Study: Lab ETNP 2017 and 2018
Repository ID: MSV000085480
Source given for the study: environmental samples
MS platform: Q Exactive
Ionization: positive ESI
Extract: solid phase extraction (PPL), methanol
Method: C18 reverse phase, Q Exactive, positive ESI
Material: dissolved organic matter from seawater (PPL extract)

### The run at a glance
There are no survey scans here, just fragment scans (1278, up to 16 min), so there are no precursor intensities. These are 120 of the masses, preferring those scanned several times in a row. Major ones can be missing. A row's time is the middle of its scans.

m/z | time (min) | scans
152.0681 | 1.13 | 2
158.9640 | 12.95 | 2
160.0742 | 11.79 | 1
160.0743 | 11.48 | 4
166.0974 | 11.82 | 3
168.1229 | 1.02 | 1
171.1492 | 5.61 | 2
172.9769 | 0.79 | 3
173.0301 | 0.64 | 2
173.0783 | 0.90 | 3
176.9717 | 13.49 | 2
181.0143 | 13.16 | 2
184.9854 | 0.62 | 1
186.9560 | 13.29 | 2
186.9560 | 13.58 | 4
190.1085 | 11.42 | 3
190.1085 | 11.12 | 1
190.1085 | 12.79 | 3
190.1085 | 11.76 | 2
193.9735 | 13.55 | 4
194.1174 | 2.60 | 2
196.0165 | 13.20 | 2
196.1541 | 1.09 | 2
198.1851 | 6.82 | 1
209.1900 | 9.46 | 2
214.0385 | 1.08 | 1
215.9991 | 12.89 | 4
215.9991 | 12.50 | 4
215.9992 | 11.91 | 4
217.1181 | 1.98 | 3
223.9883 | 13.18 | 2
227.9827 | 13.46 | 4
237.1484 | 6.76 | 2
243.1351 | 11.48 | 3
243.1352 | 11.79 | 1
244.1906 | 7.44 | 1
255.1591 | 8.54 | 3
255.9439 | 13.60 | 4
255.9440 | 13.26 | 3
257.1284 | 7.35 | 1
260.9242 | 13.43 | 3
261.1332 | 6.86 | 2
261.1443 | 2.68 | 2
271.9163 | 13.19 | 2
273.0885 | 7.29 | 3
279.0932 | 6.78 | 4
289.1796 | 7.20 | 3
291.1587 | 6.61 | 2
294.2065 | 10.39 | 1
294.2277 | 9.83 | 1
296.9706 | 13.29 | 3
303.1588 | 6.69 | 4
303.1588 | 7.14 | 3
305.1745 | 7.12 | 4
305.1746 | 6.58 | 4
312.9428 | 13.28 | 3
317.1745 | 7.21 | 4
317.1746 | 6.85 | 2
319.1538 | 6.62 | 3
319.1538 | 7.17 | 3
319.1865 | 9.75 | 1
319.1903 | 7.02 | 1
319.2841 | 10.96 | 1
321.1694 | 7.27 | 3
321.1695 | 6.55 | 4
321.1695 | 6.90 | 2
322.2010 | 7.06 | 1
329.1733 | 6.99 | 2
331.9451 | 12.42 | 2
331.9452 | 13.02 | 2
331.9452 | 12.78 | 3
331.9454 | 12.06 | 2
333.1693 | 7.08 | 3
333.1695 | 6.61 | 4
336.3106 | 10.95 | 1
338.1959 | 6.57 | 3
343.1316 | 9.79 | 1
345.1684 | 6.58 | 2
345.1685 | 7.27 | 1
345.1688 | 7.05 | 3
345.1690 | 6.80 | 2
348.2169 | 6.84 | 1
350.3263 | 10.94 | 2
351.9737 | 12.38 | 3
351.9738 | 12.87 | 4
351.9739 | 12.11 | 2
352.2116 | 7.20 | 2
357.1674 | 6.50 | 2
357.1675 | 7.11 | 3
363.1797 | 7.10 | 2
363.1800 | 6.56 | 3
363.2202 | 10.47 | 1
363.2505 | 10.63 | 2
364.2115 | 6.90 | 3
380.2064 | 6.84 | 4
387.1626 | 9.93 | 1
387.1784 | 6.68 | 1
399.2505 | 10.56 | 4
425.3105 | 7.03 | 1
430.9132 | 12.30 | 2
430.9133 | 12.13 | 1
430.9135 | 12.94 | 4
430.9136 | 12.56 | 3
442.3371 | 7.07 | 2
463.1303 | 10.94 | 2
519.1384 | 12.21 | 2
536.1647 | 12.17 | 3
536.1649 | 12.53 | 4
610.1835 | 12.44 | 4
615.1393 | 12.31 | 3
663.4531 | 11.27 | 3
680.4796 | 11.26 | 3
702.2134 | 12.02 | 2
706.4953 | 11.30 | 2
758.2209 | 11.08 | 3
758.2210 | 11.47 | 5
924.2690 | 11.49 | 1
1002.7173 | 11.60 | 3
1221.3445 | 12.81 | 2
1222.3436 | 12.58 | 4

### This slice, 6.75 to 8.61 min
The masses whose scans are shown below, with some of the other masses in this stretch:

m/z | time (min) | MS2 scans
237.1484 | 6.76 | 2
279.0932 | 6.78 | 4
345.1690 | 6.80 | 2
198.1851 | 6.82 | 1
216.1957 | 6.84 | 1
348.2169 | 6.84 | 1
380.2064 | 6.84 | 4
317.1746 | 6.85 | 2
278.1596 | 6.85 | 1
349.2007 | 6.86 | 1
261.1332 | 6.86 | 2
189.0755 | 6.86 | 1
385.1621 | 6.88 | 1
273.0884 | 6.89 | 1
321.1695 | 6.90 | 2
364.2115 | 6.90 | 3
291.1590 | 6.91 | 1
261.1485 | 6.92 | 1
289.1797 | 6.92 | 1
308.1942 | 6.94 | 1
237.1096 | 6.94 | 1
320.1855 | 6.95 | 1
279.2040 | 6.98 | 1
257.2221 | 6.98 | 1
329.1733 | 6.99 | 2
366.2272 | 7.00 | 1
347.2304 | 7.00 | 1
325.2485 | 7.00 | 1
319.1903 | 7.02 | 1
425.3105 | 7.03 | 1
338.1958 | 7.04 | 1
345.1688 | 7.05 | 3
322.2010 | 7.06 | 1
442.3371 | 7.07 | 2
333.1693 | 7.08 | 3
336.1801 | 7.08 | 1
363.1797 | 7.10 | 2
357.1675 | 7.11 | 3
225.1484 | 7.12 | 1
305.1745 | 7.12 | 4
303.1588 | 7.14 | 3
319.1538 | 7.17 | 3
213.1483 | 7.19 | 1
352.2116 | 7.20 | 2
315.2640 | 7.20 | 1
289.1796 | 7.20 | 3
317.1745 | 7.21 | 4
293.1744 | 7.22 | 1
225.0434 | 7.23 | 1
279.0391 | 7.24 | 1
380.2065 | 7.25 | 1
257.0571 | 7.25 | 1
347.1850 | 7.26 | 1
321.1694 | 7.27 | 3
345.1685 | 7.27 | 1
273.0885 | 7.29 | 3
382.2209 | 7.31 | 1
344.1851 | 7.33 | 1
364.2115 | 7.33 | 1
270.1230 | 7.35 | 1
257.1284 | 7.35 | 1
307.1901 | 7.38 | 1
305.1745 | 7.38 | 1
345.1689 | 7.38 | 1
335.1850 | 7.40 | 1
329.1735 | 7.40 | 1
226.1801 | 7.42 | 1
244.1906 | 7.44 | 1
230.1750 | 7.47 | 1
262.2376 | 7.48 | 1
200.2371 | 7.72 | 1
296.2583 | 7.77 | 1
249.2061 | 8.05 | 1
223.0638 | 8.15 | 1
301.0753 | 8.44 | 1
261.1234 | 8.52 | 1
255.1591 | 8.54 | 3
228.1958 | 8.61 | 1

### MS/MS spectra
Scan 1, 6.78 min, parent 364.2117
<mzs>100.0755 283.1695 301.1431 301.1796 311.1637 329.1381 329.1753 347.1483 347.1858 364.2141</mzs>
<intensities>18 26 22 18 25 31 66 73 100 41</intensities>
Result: Ion C20H30NO5+, likely [M+NH4]+ of C20H26O5; structure open. (p = 0.94).
Annotated peaks: m/z 283.1695 C19H23O2+ | m/z 301.1431 C18H21O4+ | m/z 301.1796 C19H25O3+ | m/z 311.1637 C20H23O3+ | m/z 329.1753 C20H25O4+ | m/z 347.1858 C20H27O5+ | m/z 364.2141 C20H30NO5+ (precursor)

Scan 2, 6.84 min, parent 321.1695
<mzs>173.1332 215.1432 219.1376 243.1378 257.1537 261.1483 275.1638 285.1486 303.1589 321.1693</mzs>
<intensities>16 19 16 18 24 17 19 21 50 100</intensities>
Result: Ion C18H25O5+, likely [M+H]+ of C18H24O5; structure open. (p = 0.84).
Annotated peaks: m/z 173.1332 C13H17+ | m/z 215.1432 C15H19O+ | m/z 219.1376 C14H19O2+ | m/z 243.1378 C16H19O2+ | m/z 257.1537 C17H21O2+ | m/z 261.1483 C16H21O3+ | m/z 275.1638 C17H23O3+ | m/z 285.1486 C18H21O3+ | m/z 303.1589 C18H23O4+ | m/z 321.1693 C18H25O5+ (precursor)

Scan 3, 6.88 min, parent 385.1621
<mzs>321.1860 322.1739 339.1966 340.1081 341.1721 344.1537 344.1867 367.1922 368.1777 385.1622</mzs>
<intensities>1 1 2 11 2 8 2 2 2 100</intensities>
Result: Best ion formula, uncertain: C20H26NaO6+. This scan alone may not settle the call.

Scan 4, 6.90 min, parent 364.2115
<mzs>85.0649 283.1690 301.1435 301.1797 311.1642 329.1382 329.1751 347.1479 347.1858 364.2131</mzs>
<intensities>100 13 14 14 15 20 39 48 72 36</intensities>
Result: Ion C20H30NO5+, likely [M+NH4]+ of C20H26O5; structure open. (p = 0.97).
Annotated peaks: m/z 85.0649 C5H9O+ | m/z 283.1690 C19H23O2+ | m/z 301.1435 C18H21O4+ | m/z 301.1797 C19H25O3+ | m/z 311.1642 C20H23O3+ | m/z 329.1751 C20H25O4+ | m/z 347.1858 C20H27O5+ | m/z 364.2131 C20H30NO5+ (precursor)

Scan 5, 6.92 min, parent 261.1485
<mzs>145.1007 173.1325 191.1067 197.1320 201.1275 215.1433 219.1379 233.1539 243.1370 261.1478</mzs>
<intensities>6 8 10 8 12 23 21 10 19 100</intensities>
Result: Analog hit: Terrecyclic Acid | C=C1C(=O)CC2C3CCC(C(=O)O)C12CC3(C)C | [M+H]+ | delta +12.0000 | +C. That gives C16H20O3 ([M+H]+). The formula is firmer than the structure.
Annotated peaks: m/z 145.1007 C11H13+ | m/z 173.1325 C13H17+ | m/z 197.1320 C15H17+ | m/z 201.1275 C14H17O+ | m/z 215.1433 C15H19O+ | m/z 219.1379 C14H19O2+ | m/z 233.1539 C15H21O2+ | m/z 243.1370 C16H19O2+ | m/z 261.1478 C16H21O3+ (precursor)

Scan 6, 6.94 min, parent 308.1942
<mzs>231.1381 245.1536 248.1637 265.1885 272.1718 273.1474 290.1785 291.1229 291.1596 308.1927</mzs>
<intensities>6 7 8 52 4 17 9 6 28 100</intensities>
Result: Mass differences fit HNCO to 265.1885. Formula: undetermined. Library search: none.

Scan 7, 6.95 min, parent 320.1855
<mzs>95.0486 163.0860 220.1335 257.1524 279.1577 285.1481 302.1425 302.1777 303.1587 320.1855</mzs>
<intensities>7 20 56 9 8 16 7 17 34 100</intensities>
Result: Ion formula C18H26NO4+; adduct and structure open. (p = 0.98).
Annotated peaks: m/z 95.0486 C6H7O+ | m/z 220.1335 C13H18NO2+ | m/z 257.1524 C17H21O2+ | m/z 279.1577 C16H23O4+ | m/z 285.1481 C18H21O3+ | m/z 303.1587 C18H23O4+ | m/z 320.1855 C18H26NO4+ (precursor)

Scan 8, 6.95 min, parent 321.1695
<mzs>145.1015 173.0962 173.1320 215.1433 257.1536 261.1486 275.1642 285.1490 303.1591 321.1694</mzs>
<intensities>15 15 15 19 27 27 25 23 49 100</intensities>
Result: Ion C18H25O5+, likely [M+H]+ of C18H24O5; structure open. (p = 0.90).
Annotated peaks: m/z 145.1015 C11H13+ | m/z 173.0962 C12H13O+ | m/z 173.1320 C13H17+ | m/z 215.1433 C15H19O+ | m/z 257.1536 C17H21O2+ | m/z 261.1486 C16H21O3+ | m/z 275.1642 C17H23O3+ | m/z 285.1490 C18H21O3+ | m/z 303.1591 C18H23O4+ | m/z 321.1694 C18H25O5+ (precursor)

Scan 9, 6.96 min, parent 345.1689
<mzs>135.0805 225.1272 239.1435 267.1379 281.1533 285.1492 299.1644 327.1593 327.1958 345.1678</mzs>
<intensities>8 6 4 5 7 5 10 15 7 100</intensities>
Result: Ion formula C20H25O5+; adduct and structure open. (p = 1.00).
Annotated peaks: m/z 135.0805 C9H11O+ | m/z 225.1272 C16H17O+ | m/z 239.1435 C17H19O+ | m/z 267.1379 C18H19O2+ | m/z 281.1533 C19H21O2+ | m/z 285.1492 C18H21O3+ | m/z 299.1644 C19H23O3+ | m/z 327.1593 C20H23O4+ | m/z 345.1678 C20H25O5+ (precursor)

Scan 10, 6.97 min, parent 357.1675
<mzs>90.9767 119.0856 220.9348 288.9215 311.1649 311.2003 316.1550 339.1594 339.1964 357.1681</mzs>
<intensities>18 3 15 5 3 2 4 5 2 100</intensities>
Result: Best ion formula, uncertain: C19H26NaO5+.

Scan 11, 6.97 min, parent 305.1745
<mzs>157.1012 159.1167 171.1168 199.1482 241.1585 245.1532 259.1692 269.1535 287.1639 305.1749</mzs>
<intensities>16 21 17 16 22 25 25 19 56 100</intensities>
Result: Ion formula C18H25O4+; adduct and structure open. (p = 1.00).
Annotated peaks: m/z 157.1012 C12H13+ | m/z 159.1167 C12H15+ | m/z 171.1168 C13H15+ | m/z 199.1482 C15H19+ | m/z 241.1585 C17H21O+ | m/z 245.1532 C16H21O2+ | m/z 259.1692 C17H23O2+ | m/z 269.1535 C18H21O2+ | m/z 287.1639 C18H23O3+ | m/z 305.1749 C18H25O4+ (precursor)

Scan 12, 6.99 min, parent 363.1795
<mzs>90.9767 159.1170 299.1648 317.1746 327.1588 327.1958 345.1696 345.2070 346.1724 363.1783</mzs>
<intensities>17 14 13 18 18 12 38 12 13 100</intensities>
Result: Ion formula C20H27O6+; adduct and structure open. (p = 0.99).
Annotated peaks: m/z 159.1170 C12H15+ | m/z 299.1648 C19H23O3+ | m/z 317.1746 C19H25O4+ | m/z 327.1588 C20H23O4+ | m/z 345.1696 C20H25O5+ | m/z 363.1783 C20H27O6+ (precursor)

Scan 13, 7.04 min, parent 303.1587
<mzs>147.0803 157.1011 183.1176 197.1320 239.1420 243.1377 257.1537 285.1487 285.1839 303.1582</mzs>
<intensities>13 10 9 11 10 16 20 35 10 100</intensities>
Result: Ion formula C18H23O4+; adduct and structure open. (p = 1.00).
Annotated peaks: m/z 147.0803 C10H11O+ | m/z 157.1011 C12H13+ | m/z 183.1176 C14H15+ | m/z 197.1320 C15H17+ | m/z 239.1420 C17H19O+ | m/z 243.1377 C16H19O2+ | m/z 257.1537 C17H21O2+ | m/z 285.1487 C18H21O3+ | m/z 303.1582 C18H23O4+ (precursor)

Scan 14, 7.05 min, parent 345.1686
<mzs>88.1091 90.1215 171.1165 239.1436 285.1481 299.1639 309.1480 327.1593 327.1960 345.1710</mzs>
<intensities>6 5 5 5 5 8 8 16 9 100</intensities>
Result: Ion formula C20H25O5+; adduct and structure open. (p = 0.95).
Annotated peaks: m/z 171.1165 C13H15+ | m/z 239.1436 C17H19O+ | m/z 285.1481 C18H21O3+ | m/z 299.1639 C19H23O3+ | m/z 309.1480 C20H21O3+ | m/z 327.1593 C20H23O4+ | m/z 345.1710 C20H25O5+ (precursor)

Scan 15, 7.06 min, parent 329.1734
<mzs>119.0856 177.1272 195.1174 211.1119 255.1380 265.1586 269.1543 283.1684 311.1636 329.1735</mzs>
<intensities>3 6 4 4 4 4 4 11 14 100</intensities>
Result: Best ion formula, uncertain: C20H25O4+. (p = 0.68).
Annotated peaks: m/z 119.0856 C9H11+ | m/z 177.1272 C12H17O+ | m/z 195.1174 C15H15+ | m/z 211.1119 C15H15O+ | m/z 255.1380 C17H19O2+ | m/z 265.1586 C19H21O+ | m/z 269.1543 C18H21O2+ | m/z 283.1684 C19H23O2+ | m/z 311.1636 C20H23O3+ | m/z 329.1735 C20H25O4+ (precursor)

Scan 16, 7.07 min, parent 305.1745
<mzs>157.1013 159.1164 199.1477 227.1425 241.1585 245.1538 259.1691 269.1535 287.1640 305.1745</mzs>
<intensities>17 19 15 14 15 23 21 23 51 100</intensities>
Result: Ion formula C18H25O4+; adduct and structure open. (p = 1.00).
Annotated peaks: m/z 157.1013 C12H13+ | m/z 159.1164 C12H15+ | m/z 199.1477 C15H19+ | m/z 227.1425 C16H19O+ | m/z 241.1585 C17H21O+ | m/z 245.1538 C16H21O2+ | m/z 259.1691 C17H23O2+ | m/z 269.1535 C18H21O2+ | m/z 287.1640 C18H23O3+ | m/z 305.1745 C18H25O4+ (precursor)

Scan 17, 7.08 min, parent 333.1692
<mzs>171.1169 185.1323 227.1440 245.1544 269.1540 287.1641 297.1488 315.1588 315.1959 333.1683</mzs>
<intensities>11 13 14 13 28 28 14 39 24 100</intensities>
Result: Ion formula C19H25O5+; adduct and structure open. (p = 1.00).
Annotated peaks: m/z 171.1169 C13H15+ | m/z 185.1323 C14H17+ | m/z 227.1440 C16H19O+ | m/z 245.1544 C16H21O2+ | m/z 269.1540 C18H21O2+ | m/z 287.1641 C18H23O3+ | m/z 297.1488 C19H21O3+ | m/z 315.1588 C19H23O4+ | m/z 333.1683 C19H25O5+ (precursor)

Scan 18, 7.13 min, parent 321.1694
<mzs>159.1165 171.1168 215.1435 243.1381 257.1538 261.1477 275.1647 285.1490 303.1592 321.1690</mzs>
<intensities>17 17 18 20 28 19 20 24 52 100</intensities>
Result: Ion C18H25O5+, likely [M+H]+ of C18H24O5; structure open. (p = 0.88).
Annotated peaks: m/z 159.1165 C12H15+ | m/z 171.1168 C13H15+ | m/z 215.1435 C15H19O+ | m/z 243.1381 C16H19O2+ | m/z 257.1538 C17H21O2+ | m/z 261.1477 C16H21O3+ | m/z 275.1647 C17H23O3+ | m/z 285.1490 C18H21O3+ | m/z 303.1592 C18H23O4+ | m/z 321.1690 C18H25O5+ (precursor)

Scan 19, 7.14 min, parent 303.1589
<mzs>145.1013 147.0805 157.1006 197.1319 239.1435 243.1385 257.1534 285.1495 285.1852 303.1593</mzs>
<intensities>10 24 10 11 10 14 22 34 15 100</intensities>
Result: Ion formula C18H23O4+; adduct and structure open. (p = 1.00).
Annotated peaks: m/z 145.1013 C11H13+ | m/z 147.0805 C10H11O+ | m/z 157.1006 C12H13+ | m/z 197.1319 C15H17+ | m/z 239.1435 C17H19O+ | m/z 243.1385 C16H19O2+ | m/z 257.1534 C17H21O2+ | m/z 285.1495 C18H21O3+ | m/z 303.1593 C18H23O4+ (precursor)

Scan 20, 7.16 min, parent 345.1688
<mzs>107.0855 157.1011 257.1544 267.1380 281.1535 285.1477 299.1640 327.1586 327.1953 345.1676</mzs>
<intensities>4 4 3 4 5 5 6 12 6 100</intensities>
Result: Ion formula C20H25O5+; adduct and structure open. (p = 1.00).
Annotated peaks: m/z 107.0855 C8H11+ | m/z 157.1011 C12H13+ | m/z 257.1544 C17H21O2+ | m/z 267.1380 C18H19O2+ | m/z 281.1535 C19H21O2+ | m/z 285.1477 C18H21O3+ | m/z 299.1640 C19H23O3+ | m/z 327.1586 C20H23O4+ | m/z 345.1676 C20H25O5+ (precursor)

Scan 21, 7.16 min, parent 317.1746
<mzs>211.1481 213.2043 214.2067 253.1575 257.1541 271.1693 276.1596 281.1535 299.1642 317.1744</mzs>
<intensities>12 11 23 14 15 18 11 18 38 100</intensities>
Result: Ion formula C19H25O4+; adduct and structure open. (p = 0.99).
Annotated peaks: m/z 211.1481 C16H19+ | m/z 253.1575 C18H21O+ | m/z 257.1541 C17H21O2+ | m/z 271.1693 C18H23O2+ | m/z 281.1535 C19H21O2+ | m/z 299.1642 C19H23O3+ | m/z 317.1744 C19H25O4+ (precursor)

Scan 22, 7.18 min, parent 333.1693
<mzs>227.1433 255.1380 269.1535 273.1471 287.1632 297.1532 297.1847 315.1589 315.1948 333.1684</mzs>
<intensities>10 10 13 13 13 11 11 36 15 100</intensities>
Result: Ion formula C19H25O5+; adduct and structure open. (p = 0.99).
Annotated peaks: m/z 227.1433 C16H19O+ | m/z 255.1380 C17H19O2+ | m/z 269.1535 C18H21O2+ | m/z 273.1471 C17H21O3+ | m/z 287.1632 C18H23O3+ | m/z 315.1589 C19H23O4+ | m/z 333.1684 C19H25O5+ (precursor)

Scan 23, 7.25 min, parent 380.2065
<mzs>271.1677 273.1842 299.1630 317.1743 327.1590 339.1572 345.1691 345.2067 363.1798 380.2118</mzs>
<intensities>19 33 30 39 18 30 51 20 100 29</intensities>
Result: Ion C20H30NO6+, likely [M+NH4]+ of C20H26O6; structure open. (p = 0.94).
Annotated peaks: m/z 273.1842 C18H25O2+ | m/z 299.1630 C19H23O3+ | m/z 317.1743 C19H25O4+ | m/z 327.1590 C20H23O4+ | m/z 345.1691 C20H25O5+ | m/z 363.1798 C20H27O6+

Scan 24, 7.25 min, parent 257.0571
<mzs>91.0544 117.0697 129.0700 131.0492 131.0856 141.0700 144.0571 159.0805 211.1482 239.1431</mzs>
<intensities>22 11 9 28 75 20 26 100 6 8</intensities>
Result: Best ion formula, uncertain: C11H14O5P+. (p = 0.61).
Annotated peaks: m/z 91.0544 C7H7+ | m/z 117.0697 C9H9+ | m/z 129.0700 C10H9+ | m/z 131.0492 C9H7O+ | m/z 131.0856 C10H11+ | m/z 141.0700 C11H9+ | m/z 144.0571 C10H8O+• | m/z 159.0805 C11H11O+

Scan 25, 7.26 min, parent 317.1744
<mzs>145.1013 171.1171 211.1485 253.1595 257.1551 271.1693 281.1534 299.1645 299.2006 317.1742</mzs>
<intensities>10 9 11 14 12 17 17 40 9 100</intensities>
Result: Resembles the [M+H]+ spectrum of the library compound (CC1C(=O)OC2C3=C(CO)C(=O)C=CC3(C)CCC12, m/z 263.1278); the precursor differs by +C4H6. That gives C19H24O4 ([M+H]+). The link is tentative.
Annotated peaks: m/z 145.1013 C11H13+ | m/z 171.1171 C13H15+ | m/z 211.1485 C16H19+ | m/z 253.1595 C18H21O+ | m/z 271.1693 C18H23O2+ | m/z 281.1534 C19H21O2+ | m/z 299.1645 C19H23O3+ | m/z 317.1742 C19H25O4+ (precursor)

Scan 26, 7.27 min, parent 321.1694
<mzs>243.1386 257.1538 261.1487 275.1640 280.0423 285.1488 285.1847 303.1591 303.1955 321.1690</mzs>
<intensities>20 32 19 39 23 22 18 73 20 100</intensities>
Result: Ion C18H25O5+, likely [M+H]+ of C18H24O5; structure open. (p = 0.89).
Annotated peaks: m/z 243.1386 C16H19O2+ | m/z 257.1538 C17H21O2+ | m/z 261.1487 C16H21O3+ | m/z 275.1640 C17H23O3+ | m/z 285.1488 C18H21O3+ | m/z 303.1591 C18H23O4+ | m/z 321.1690 C18H25O5+ (precursor)

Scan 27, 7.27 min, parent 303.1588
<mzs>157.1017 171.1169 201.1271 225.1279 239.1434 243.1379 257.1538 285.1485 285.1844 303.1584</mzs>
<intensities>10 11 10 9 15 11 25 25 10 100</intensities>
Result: Ion formula C18H23O4+; adduct and structure open. (p = 1.00).
Annotated peaks: m/z 157.1017 C12H13+ | m/z 171.1169 C13H15+ | m/z 201.1271 C14H17O+ | m/z 225.1279 C16H17O+ | m/z 239.1434 C17H19O+ | m/z 243.1379 C16H19O2+ | m/z 257.1538 C17H21O2+ | m/z 285.1485 C18H21O3+ | m/z 303.1584 C18H23O4+ (precursor)

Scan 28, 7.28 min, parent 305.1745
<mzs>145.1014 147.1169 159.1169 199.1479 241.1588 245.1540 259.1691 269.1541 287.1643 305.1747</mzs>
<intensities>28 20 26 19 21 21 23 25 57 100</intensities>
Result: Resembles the [M+H]+ spectrum of Psilostachyin B (C=C1C(=O)OC2C1CCC(C)=C1CCC(=O)OC12C, m/z 263.1278); the precursor differs by +C3H6. Formula C18H24O4, [M+H]+. The scaffold is a hypothesis.
Annotated peaks: m/z 145.1014 C11H13+ | m/z 147.1169 C11H15+ | m/z 159.1169 C12H15+ | m/z 199.1479 C15H19+ | m/z 241.1588 C17H21O+ | m/z 245.1540 C16H21O2+ | m/z 259.1691 C17H23O2+ | m/z 269.1541 C18H21O2+ | m/z 287.1643 C18H23O3+ | m/z 305.1747 C18H25O4+ (precursor)

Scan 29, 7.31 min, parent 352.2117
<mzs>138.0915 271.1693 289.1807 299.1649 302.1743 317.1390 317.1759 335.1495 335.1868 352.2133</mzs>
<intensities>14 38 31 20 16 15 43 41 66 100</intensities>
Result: Ion formula C19H30NO5+; adduct and structure open. (p = 0.98).
Annotated peaks: m/z 271.1693 C18H23O2+ | m/z 289.1807 C18H25O3+ | m/z 299.1649 C19H23O3+ | m/z 302.1743 C18H24NO3+ | m/z 317.1759 C19H25O4+ | m/z 335.1868 C19H27O5+ | m/z 352.2133 C19H30NO5+ (precursor)

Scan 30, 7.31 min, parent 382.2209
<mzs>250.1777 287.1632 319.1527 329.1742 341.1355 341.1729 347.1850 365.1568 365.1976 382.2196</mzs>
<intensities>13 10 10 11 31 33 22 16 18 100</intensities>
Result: Mass differences fit H2O + NH3 to 347.1850, C5H8O4 to 250.1777. Formula: undetermined. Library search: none.

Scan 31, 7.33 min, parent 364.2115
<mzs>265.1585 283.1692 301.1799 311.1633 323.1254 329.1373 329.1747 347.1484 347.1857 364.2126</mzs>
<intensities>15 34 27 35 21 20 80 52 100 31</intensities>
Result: Ion C20H30NO5+, likely [M+NH4]+ of C20H26O5; structure open. (p = 0.96).
Annotated peaks: m/z 265.1585 C19H21O+ | m/z 283.1692 C19H23O2+ | m/z 301.1799 C19H25O3+ | m/z 311.1633 C20H23O3+ | m/z 329.1747 C20H25O4+ | m/z 347.1857 C20H27O5+ | m/z 364.2126 C20H30NO5+ (precursor)

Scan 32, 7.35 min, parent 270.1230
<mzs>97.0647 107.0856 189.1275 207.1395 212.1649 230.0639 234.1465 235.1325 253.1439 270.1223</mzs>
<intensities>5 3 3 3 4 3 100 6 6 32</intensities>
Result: Best ion formula, uncertain: C12H22ClNNaO2+. (p = 0.88).
Annotated peaks: m/z 97.0647 C6H9O+ | m/z 212.1649 C12H22NO2+ | m/z 234.1465 C12H21NNaO2+ | m/z 270.1223 C12H22ClNNaO2+ (precursor)

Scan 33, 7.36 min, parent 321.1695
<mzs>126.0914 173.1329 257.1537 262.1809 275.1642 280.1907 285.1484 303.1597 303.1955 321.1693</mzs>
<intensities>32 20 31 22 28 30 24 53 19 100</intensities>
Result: Ion formula C18H25O5+; adduct and structure open. (p = 0.99).
Annotated peaks: m/z 173.1329 C13H17+ | m/z 257.1537 C17H21O2+ | m/z 275.1642 C17H23O3+ | m/z 285.1484 C18H21O3+ | m/z 303.1597 C18H23O4+ | m/z 321.1693 C18H25O5+ (precursor)

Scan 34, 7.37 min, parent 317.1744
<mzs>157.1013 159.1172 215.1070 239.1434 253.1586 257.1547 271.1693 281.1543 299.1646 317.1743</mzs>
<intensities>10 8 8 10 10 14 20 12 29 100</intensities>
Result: Ion formula C19H25O4+; adduct and structure open. (p = 0.99).
Annotated peaks: m/z 157.1013 C12H13+ | m/z 159.1172 C12H15+ | m/z 215.1070 C14H15O2+ | m/z 239.1434 C17H19O+ | m/z 253.1586 C18H21O+ | m/z 257.1547 C17H21O2+ | m/z 271.1693 C18H23O2+ | m/z 281.1543 C19H21O2+ | m/z 299.1646 C19H23O3+ | m/z 317.1743 C19H25O4+ (precursor)

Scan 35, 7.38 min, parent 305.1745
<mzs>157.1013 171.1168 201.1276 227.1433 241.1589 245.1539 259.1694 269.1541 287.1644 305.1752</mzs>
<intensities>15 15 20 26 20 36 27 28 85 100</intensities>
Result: Ion formula C18H25O4+; adduct and structure open. (p = 1.00).
Annotated peaks: m/z 157.1013 C12H13+ | m/z 171.1168 C13H15+ | m/z 201.1276 C14H17O+ | m/z 227.1433 C16H19O+ | m/z 241.1589 C17H21O+ | m/z 245.1539 C16H21O2+ | m/z 259.1694 C17H23O2+ | m/z 269.1541 C18H21O2+ | m/z 287.1644 C18H23O3+ | m/z 305.1752 C18H25O4+ (precursor)

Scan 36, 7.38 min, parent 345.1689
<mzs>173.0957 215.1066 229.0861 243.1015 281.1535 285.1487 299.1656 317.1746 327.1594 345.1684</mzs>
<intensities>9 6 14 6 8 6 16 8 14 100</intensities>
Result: Ion formula C20H25O5+; adduct and structure open. (p = 0.99).
Annotated peaks: m/z 173.0957 C12H13O+ | m/z 215.1066 C14H15O2+ | m/z 229.0861 C14H13O3+ | m/z 243.1015 C15H15O3+ | m/z 281.1535 C19H21O2+ | m/z 285.1487 C18H21O3+ | m/z 299.1656 C19H23O3+ | m/z 317.1746 C19H25O4+ | m/z 327.1594 C20H23O4+ | m/z 345.1684 C20H25O5+ (precursor)

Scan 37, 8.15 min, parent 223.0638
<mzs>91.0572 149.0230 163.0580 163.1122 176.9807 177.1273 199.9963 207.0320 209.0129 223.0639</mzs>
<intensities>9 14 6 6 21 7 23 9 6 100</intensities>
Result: Best ion formula, uncertain: C9H19S3+. This scan alone may not settle the call.

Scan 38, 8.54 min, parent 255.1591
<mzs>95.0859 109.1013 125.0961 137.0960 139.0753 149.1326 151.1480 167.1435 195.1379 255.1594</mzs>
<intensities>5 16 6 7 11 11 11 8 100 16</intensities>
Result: Ion formula C14H23O4+; adduct and structure open. (p = 0.99).
Annotated peaks: m/z 95.0859 C7H11+ | m/z 109.1013 C8H13+ | m/z 125.0961 C8H13O+ | m/z 137.0960 C9H13O+ | m/z 139.0753 C8H11O2+ | m/z 149.1326 C11H17+ | m/z 151.1480 C11H19+ | m/z 167.1435 C11H19O+ | m/z 195.1379 C12H19O2+ | m/z 255.1594 C14H23O4+ (precursor)

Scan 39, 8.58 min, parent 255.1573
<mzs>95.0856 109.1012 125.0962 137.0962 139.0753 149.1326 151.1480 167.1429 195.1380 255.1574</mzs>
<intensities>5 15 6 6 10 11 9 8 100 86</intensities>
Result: Precursor ion composition C12H24NaO4+; no structure assigned.
Annotated peaks: m/z 95.0856 C7H11+ | m/z 109.1012 C8H13+ | m/z 125.0962 C8H13O+ | m/z 137.0962 C9H13O+ | m/z 139.0753 C8H11O2+ | m/z 149.1326 C11H17+ | m/z 151.1480 C11H19+ | m/z 167.1429 C11H19O+ | m/z 195.1380 C12H19O2+ | m/z 255.1574 C12H24NaO4+ (precursor)

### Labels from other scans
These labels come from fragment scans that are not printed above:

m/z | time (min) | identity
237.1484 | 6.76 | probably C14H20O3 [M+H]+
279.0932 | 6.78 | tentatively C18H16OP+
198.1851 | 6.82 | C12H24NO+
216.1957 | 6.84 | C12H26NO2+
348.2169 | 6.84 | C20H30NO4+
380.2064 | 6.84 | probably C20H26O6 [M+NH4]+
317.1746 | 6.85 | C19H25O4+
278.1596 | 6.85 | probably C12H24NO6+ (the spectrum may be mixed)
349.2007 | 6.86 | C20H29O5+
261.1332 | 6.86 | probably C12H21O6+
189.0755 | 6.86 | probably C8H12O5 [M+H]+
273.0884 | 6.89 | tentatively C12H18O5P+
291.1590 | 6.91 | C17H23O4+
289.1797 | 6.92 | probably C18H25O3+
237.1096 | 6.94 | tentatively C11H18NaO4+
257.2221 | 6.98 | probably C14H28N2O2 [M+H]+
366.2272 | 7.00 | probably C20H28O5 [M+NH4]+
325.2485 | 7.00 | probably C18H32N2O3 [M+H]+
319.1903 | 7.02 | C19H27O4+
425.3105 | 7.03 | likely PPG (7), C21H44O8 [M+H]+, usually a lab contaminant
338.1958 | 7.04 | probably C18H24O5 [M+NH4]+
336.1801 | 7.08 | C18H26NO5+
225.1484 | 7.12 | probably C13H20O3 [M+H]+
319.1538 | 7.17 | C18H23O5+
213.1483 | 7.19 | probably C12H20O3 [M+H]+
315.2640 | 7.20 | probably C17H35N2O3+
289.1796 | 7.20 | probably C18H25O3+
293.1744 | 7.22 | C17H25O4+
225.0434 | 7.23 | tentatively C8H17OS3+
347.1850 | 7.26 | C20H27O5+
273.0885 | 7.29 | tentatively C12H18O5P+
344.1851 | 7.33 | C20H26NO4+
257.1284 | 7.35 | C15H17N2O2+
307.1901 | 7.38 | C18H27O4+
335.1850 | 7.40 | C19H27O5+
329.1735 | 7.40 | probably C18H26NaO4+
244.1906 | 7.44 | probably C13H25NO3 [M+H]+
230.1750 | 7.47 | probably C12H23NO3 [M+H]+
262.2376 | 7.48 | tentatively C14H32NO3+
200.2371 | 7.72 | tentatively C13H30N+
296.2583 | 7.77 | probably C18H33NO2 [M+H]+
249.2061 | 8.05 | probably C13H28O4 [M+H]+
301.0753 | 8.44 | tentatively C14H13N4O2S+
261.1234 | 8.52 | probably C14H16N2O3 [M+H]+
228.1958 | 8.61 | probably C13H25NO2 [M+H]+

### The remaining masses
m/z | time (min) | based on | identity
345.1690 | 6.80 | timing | probably [M+H-H2O]+ of the molecule that gives 380.2064 (C20H26O6)
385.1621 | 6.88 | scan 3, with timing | probably [M+Na]+ of the molecule that gives 380.2064 (C20H26O6)
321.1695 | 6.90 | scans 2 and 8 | probably C18H24O5 [M+H]+
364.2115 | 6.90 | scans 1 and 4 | probably C20H26O5 [M+NH4]+
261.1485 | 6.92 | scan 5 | probably C16H20O3 [M+H]+
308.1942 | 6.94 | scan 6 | unknown
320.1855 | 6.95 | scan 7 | C18H26NO4+
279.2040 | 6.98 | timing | probably [M+Na]+ of the molecule that gives 257.2221 (C14H28N2O2)
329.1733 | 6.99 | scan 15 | tentatively C20H25O4+
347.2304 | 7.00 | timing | probably [M+Na]+ of the molecule that gives 325.2485 (C18H32N2O3)
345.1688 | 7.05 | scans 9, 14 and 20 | C20H25O5+
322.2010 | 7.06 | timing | probably [M+NH4]+ of the molecule that gives 305.1745 (C18H24O4)
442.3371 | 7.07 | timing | probably [M+NH4]+ of the molecule that gives 425.3105 (likely PPG (7)), usually a lab contaminant
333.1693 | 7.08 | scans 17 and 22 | C19H25O5+
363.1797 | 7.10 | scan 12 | C20H27O6+
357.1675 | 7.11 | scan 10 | tentatively C19H26NaO5+
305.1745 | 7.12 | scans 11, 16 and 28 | probably C18H24O4 [M+H]+
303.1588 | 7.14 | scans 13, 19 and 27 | C18H23O4+
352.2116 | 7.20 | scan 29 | C19H30NO5+
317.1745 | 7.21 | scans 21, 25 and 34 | probably C19H24O4 [M+H]+
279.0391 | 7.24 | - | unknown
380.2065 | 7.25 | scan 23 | probably C20H26O6 [M+NH4]+
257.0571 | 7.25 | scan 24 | tentatively C11H14O5P+
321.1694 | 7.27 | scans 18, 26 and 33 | probably C18H24O5 [M+H]+
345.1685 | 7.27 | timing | probably [M+H-H2O]+ of the molecule that gives 380.2065 (C20H26O6)
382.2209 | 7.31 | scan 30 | unknown
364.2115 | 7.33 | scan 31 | probably C20H26O5 [M+NH4]+
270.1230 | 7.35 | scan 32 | tentatively C12H22ClNNaO2+
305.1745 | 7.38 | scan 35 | C18H25O4+
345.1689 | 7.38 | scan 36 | C20H25O5+
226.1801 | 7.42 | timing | probably [M+H-H2O]+ of the molecule that gives 244.1906 (C13H25NO3)
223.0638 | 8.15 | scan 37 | tentatively C9H19S3+
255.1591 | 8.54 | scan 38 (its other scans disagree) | C14H23O4+

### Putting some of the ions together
- At 6.84 min, 3 masses probably come from one molecule, C20H26O6: 380.2064 [M+NH4]+, 385.1621 [M+Na]+ and 345.1690 [M+H-H2O]+.
- At 6.98 min, 2 masses probably come from one molecule, C14H28N2O2: 257.2221 [M+H]+ and 279.2040 [M+Na]+.
- At 7.00 min, 2 masses probably come from one molecule, C18H32N2O3: 325.2485 [M+H]+ and 347.2304 [M+Na]+.
- At 7.03 min, 2 masses probably come from one molecule, likely PPG (7) (C21H44O8), usually a lab contaminant: 425.3105 [M+H]+ and 442.3371 [M+NH4]+.
- At 7.12 min, 2 masses probably come from one molecule, C18H24O4: 305.1745 [M+H]+ and 322.2010 [M+NH4]+.
- At 7.25 min, 2 masses probably come from one molecule, C20H26O6: 380.2065 [M+NH4]+ and 345.1685 [M+H-H2O]+.
- At 7.44 min, 2 masses probably come from one molecule, C13H25NO3: 244.1906 [M+H]+ and 226.1801 [M+H-H2O]+.